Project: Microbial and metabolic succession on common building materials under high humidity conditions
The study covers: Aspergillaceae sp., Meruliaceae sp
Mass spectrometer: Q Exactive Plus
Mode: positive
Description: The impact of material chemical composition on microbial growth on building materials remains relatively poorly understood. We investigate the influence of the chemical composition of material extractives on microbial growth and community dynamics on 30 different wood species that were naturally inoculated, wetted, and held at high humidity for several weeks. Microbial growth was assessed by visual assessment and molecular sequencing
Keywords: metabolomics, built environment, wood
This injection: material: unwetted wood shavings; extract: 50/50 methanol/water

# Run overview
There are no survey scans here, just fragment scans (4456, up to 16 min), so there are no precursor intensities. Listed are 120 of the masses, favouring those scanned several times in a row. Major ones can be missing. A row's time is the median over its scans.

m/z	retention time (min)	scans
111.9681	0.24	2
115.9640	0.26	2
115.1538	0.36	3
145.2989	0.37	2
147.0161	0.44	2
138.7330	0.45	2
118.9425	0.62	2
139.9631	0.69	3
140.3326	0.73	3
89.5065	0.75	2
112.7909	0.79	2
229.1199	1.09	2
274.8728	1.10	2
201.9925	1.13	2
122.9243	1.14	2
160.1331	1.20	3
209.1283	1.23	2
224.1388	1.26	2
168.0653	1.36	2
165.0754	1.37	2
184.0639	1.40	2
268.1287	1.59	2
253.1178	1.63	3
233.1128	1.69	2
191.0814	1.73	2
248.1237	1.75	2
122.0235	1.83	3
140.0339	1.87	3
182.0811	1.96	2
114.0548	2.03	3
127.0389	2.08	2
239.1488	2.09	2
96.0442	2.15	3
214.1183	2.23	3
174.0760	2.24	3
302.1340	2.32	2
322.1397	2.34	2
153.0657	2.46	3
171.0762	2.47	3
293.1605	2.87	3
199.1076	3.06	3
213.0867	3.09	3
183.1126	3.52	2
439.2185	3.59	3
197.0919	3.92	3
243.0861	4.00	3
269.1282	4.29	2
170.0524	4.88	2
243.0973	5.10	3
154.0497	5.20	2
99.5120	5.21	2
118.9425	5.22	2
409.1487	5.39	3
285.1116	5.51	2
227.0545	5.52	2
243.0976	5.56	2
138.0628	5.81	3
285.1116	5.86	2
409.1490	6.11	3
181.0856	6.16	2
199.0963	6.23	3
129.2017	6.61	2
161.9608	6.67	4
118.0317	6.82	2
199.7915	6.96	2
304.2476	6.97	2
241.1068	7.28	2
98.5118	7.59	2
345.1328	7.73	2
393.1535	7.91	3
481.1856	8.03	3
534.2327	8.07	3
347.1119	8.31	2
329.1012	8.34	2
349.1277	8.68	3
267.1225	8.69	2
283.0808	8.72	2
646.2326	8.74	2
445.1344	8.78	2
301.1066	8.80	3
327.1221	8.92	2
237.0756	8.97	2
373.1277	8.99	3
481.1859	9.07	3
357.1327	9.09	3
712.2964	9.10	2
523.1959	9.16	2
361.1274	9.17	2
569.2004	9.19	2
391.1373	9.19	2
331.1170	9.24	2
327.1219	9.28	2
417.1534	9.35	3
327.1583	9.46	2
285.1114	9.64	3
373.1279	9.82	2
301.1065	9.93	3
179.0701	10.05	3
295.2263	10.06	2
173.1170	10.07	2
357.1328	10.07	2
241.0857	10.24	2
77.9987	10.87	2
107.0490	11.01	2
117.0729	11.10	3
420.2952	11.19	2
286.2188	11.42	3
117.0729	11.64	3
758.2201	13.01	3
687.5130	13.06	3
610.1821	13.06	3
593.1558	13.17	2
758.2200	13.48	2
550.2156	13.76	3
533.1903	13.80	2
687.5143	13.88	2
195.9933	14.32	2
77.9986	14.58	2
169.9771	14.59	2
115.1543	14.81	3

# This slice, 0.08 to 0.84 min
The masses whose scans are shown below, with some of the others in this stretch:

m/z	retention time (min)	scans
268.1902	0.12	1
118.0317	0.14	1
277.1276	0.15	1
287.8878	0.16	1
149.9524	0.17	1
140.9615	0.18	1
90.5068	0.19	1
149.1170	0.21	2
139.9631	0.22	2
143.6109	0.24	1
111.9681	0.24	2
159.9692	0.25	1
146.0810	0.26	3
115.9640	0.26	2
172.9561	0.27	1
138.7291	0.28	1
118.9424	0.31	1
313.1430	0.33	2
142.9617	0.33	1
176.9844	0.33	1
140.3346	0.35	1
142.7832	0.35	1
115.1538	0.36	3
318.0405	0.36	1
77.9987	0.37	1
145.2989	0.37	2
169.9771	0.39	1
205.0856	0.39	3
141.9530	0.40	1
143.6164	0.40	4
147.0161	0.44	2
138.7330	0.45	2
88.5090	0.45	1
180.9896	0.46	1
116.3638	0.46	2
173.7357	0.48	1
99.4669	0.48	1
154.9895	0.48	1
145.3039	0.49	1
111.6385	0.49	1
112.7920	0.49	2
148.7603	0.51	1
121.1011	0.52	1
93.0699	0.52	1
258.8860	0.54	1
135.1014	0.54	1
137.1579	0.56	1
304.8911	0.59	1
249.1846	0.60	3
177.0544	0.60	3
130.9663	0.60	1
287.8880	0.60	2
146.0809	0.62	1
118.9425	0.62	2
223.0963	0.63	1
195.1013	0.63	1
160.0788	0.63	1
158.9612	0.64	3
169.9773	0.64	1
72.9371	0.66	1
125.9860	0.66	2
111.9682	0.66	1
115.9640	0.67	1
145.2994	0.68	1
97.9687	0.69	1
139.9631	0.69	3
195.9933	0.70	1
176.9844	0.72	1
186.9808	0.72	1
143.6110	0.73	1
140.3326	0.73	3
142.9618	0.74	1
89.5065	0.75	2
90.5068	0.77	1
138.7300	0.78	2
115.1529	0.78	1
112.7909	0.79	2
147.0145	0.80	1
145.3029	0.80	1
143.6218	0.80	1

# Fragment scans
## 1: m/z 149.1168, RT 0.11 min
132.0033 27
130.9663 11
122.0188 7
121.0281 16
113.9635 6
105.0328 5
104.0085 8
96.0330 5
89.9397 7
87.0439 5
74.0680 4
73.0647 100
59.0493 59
Ion C7H17O3+, likely [M+H]+ of C7H16O3; structure open. Confidence 0.98.
Fragment ions:
  59.0493 = C3H7O+ (C4H10O2 lost)
  73.0647 = C4H9O+ (C3H8O2 lost)
  87.0439 = C4H7O2+

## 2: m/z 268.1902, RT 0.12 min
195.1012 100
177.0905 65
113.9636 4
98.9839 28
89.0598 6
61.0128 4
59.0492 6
The ion is C15H26NO3+. Confidence 0.99.
Fragment ions:
  59.0492 = C3H7O+
  195.1012 = C11H15O3+ (C4H11N lost)

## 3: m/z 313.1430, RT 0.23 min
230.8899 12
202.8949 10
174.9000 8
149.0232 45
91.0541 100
[M+H]+ of C19H20O4: Benzyl butyl phthalate, CCCCOC(=O)c1ccccc1C(=O)OCc1ccccc1, or an isomer much like it. Confidence 0.98. Class: Benzene and substituted derivatives.
Chance of each structure for C19H20O4 [M+H]+:
  Benzyl butyl phthalate, CCCCOC(=O)c1ccccc1C(=O)OCc1ccccc1 47%
  other 53%
Fragment ions:
  91.0541 = C7H7+
  149.0232 = C8H5O3+ (C11H16O lost)

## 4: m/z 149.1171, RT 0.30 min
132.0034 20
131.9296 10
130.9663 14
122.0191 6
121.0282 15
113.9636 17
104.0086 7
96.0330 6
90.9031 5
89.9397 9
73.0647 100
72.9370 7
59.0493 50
Ion C7H17O3+, likely [M+H]+ of C7H16O3; structure open. Confidence 0.96. Class: Organooxygen compounds.
Fragment ions:
  59.0493 = C3H7O+ (C4H10O2 lost)
  73.0647 = C4H9O+ (C3H8O2 lost)

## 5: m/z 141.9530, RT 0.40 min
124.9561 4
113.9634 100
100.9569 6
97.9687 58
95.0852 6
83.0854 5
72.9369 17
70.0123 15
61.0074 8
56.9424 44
Likely inorganic or metal-containing ion. Confidence 0.65.

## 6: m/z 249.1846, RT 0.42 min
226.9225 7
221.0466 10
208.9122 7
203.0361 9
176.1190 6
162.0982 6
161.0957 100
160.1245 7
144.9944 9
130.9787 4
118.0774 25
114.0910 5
The ion is C16H25O2+. Confidence 0.98. Class: Organooxygen compounds. May be an in-source fragment.
Fragment ions:
  118.0774 = C9H10+•
  161.0957 = C11H13O+ (C5H12O lost)

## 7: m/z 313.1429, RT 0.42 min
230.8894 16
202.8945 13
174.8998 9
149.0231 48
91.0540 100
[M+H]+ of C19H20O4: Benzyl butyl phthalate, CCCCOC(=O)c1ccccc1C(=O)OCc1ccccc1, or an isomer much like it. Confidence 0.98.
Chance of each structure for C19H20O4 [M+H]+:
  Benzyl butyl phthalate, CCCCOC(=O)c1ccccc1C(=O)OCc1ccccc1 47%
  other 53%
Fragment ions:
  91.0540 = C7H7+
  149.0231 = C8H5O3+ (C11H16O lost)

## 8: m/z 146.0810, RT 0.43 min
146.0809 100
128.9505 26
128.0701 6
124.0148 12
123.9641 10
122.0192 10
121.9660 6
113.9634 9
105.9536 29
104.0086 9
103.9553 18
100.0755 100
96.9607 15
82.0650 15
Ion C6H12NO3+, likely [M+H]+ of C6H11NO3; structure open. Confidence 0.93. Class: Carboxylic acids and derivatives.
Fragment ions:
  82.0650 = C5H8N+ (CH2O2 + H2O lost)
  100.0755 = C5H10NO+ (CH2O2 lost)
  128.0701 = C6H10NO2+ (H2O lost)
  146.0809 = precursor

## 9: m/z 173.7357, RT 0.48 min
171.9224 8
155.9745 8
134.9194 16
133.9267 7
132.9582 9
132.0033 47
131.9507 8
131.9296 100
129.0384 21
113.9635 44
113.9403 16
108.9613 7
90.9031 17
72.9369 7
Likely inorganic or metal-containing ion. Confidence 0.65.

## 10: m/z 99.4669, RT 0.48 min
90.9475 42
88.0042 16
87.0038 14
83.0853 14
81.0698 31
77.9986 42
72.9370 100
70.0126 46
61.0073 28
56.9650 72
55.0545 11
Formula: undetermined. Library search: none.

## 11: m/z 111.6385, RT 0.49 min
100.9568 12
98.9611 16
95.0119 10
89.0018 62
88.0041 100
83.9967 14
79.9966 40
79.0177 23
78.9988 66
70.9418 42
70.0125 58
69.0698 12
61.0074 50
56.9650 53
Formula: undetermined. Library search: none.

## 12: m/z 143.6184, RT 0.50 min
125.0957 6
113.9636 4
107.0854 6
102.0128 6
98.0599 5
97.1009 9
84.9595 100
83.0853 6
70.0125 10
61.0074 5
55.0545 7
Formula: undetermined. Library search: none.

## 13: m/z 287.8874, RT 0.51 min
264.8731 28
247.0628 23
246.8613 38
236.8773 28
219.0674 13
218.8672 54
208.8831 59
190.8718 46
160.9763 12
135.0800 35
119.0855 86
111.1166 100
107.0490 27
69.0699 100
Small ions: 69.0699 C5H9+. Formula: undetermined. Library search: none.

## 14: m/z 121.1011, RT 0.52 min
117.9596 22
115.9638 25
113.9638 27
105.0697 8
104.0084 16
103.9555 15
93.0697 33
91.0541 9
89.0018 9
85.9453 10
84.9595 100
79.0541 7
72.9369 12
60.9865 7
Tentative composition C9H13+. Much of the strong signal is not assigned to this ion.

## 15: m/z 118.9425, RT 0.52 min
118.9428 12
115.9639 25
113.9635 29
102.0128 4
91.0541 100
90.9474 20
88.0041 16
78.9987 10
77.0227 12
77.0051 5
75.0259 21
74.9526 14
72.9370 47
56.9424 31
Probably not a sample metabolite as such: iron adduct ion, FeC2H2NNa+. This scan alone may not settle the call. Confidence 0.95.

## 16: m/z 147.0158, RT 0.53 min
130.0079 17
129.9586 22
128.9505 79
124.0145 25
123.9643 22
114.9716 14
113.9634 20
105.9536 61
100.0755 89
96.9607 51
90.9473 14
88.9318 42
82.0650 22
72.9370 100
Likely inorganic or metal-containing ion. Confidence 0.80.

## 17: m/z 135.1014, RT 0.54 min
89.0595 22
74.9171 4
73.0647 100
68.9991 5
The ion is C6H15O3+. Another ion of the same compound would help confirm this. Confidence 0.98.
Fragment ions:
  73.0647 = C4H9O+ (C2H6O2 lost)
  89.0595 = C4H9O2+ (C2H6O lost)

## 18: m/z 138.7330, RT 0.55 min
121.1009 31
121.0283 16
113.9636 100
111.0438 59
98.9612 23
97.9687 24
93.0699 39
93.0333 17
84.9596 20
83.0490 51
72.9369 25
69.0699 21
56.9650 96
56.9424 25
Formula: undetermined. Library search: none.

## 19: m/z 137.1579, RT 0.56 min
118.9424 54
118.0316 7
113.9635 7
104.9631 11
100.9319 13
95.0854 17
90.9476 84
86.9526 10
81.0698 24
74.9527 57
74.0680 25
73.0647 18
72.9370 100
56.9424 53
Formula: undetermined. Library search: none.

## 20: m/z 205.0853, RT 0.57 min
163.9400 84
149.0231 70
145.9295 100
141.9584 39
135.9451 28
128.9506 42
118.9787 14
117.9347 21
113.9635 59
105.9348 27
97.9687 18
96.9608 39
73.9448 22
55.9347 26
Tentative composition C12H13O3+. Much of the strong signal is not assigned to this ion.

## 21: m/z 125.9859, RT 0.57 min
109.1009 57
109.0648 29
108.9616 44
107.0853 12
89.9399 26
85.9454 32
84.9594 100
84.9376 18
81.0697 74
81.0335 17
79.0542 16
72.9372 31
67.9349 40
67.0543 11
Formula: undetermined. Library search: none.

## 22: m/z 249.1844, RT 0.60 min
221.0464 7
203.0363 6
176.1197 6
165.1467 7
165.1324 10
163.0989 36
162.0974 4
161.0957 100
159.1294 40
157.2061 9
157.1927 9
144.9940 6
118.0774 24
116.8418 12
The ion is C16H25O2+. May be an in-source fragment. Confidence 0.95.
Fragment ions:
  118.0774 = C9H10+•
  161.0957 = C11H13O+ (C5H12O lost)

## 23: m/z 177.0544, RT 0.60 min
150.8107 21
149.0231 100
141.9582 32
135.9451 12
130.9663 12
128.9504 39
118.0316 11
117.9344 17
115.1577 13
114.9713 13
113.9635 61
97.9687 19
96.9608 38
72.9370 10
[M+H-H2O]+ of C10H10O4; probably Monoethyl phthalate, CCOC(=O)c1ccccc1C(=O)O or a near isomer. Much of the strong signal is not assigned to this ion.

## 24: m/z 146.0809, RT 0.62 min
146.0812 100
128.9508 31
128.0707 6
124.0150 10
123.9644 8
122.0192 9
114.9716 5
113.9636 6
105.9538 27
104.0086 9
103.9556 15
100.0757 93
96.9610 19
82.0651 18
Ion C6H12NO3+, likely [M+H]+ of C6H11NO3; structure open. Confidence 0.94.
Fragment ions:
  82.0651 = C5H8N+ (CH2O2 + H2O lost)
  100.0757 = C5H10NO+ (CH2O2 lost)
  128.0707 = C6H10NO2+ (H2O lost)
  146.0812 = precursor

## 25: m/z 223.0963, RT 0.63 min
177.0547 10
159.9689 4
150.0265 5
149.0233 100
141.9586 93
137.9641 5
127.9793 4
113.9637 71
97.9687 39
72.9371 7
[M+H]+ of C12H14O4; probably Diethyl phthalate, CCOC(=O)c1ccccc1C(=O)OCC or a near isomer. Much of the strong signal is not assigned to this ion.

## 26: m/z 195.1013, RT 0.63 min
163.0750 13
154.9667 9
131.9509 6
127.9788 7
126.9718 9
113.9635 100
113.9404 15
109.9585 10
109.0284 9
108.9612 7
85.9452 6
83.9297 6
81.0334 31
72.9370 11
Ion C11H15O3+, likely [M+H]+ of C11H14O3; structure open. Much of the strong signal is not assigned to this ion.

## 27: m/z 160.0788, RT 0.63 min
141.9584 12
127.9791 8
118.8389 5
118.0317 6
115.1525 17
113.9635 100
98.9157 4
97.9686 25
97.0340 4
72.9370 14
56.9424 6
Likely inorganic or metal-containing ion. This scan alone may not settle the call. Confidence 0.78.

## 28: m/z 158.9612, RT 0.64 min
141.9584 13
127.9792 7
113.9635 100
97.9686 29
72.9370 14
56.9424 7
Likely inorganic or metal-containing ion. Confidence 0.80.

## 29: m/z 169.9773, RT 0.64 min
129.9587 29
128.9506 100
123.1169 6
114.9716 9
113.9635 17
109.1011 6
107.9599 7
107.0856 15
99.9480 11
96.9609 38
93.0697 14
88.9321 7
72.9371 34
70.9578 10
Probably not a sample metabolite as such: iron adduct ion, FeC4H6N2O2+. Confidence 0.97.

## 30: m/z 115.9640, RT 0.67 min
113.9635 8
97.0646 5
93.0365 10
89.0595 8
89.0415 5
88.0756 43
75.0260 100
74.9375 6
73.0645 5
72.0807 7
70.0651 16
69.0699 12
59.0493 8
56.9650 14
Formula: undetermined. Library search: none.

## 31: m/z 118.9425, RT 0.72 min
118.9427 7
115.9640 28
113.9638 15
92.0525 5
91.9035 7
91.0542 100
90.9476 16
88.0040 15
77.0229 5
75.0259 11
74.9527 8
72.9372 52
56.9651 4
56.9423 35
Probably not a sample metabolite as such: iron adduct ion, FeC2H2NNa+. Confidence 0.97.

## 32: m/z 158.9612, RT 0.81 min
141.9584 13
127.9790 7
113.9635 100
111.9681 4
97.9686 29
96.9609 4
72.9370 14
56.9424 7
Likely inorganic or metal-containing ion. Confidence 0.80.

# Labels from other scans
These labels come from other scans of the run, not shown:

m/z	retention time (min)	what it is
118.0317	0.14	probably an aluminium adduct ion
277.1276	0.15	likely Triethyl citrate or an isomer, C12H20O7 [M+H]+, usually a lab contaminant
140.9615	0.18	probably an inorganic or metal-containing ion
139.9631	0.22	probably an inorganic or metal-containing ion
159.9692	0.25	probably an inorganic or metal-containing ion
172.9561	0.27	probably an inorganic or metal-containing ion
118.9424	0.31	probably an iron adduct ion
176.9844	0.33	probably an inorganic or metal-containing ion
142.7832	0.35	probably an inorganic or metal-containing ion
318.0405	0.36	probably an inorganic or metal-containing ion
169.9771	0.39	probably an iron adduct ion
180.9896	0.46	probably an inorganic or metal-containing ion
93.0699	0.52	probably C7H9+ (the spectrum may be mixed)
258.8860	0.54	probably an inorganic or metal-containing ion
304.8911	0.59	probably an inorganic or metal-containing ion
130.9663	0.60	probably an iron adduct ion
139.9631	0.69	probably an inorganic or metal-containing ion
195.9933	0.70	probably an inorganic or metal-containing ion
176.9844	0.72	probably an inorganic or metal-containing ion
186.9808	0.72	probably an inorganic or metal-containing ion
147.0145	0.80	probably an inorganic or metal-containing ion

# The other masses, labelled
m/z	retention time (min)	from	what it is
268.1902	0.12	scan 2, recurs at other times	C15H26NO3+ (perhaps background, or a peak's tail)
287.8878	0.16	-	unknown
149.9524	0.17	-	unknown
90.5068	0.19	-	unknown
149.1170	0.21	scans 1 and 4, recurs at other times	probably C7H16O3 [M+H]+ (perhaps background, or a peak's tail)
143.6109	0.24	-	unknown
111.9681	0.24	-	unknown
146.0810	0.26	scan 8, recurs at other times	probably C6H11NO3 [M+H]+ (perhaps background, or a peak's tail)
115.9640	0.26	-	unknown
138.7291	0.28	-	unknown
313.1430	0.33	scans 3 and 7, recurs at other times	Benzyl butyl phthalate or an isomer, C19H20O4 [M+H]+, usually a lab contaminant (perhaps background, or a peak's tail)
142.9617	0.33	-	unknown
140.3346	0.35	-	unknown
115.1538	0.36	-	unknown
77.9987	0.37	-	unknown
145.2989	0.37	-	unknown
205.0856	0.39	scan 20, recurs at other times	tentatively C12H13O3+ (the spectrum may be mixed) (perhaps background, or a peak's tail)
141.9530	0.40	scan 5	probably an inorganic or metal-containing ion
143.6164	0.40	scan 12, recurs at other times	unknown (perhaps background, or a peak's tail)
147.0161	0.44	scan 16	probably an inorganic or metal-containing ion
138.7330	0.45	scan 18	unknown
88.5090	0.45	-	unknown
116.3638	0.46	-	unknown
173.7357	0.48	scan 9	probably an inorganic or metal-containing ion
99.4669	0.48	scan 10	unknown
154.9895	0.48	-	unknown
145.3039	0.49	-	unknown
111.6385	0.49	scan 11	unknown
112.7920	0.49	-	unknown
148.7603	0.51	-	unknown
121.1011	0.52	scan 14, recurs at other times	tentatively C9H13+ (the spectrum may be mixed) (perhaps background, or a peak's tail)
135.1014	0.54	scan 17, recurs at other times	probably C6H15O3+ (perhaps background, or a peak's tail)
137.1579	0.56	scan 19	unknown
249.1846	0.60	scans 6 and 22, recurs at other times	C16H25O2+ (perhaps background, or a peak's tail)
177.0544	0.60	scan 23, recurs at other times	likely Monoethyl phthalate or an isomer, C10H10O4 [M+H-H2O]+ (the spectrum may be mixed), usually a lab contaminant (perhaps background, or a peak's tail)
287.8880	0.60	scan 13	unknown
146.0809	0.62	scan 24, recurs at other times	probably C6H11NO3 [M+H]+ (perhaps background, or a peak's tail)
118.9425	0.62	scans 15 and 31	probably an iron adduct ion
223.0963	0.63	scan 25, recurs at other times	likely Diethyl phthalate or an isomer, C12H14O4 [M+H]+ (the spectrum may be mixed), usually a lab contaminant (perhaps background, or a peak's tail)
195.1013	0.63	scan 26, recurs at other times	probably C11H14O3 [M+H]+ (the spectrum may be mixed) (perhaps background, or a peak's tail)
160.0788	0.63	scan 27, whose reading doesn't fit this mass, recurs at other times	unknown (perhaps background, or a peak's tail)
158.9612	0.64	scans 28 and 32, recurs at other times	probably an inorganic or metal-containing ion (perhaps background, or a peak's tail)
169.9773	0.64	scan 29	probably an iron adduct ion
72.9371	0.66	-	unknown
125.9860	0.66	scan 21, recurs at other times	unknown (perhaps background, or a peak's tail)
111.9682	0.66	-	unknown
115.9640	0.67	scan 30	unknown
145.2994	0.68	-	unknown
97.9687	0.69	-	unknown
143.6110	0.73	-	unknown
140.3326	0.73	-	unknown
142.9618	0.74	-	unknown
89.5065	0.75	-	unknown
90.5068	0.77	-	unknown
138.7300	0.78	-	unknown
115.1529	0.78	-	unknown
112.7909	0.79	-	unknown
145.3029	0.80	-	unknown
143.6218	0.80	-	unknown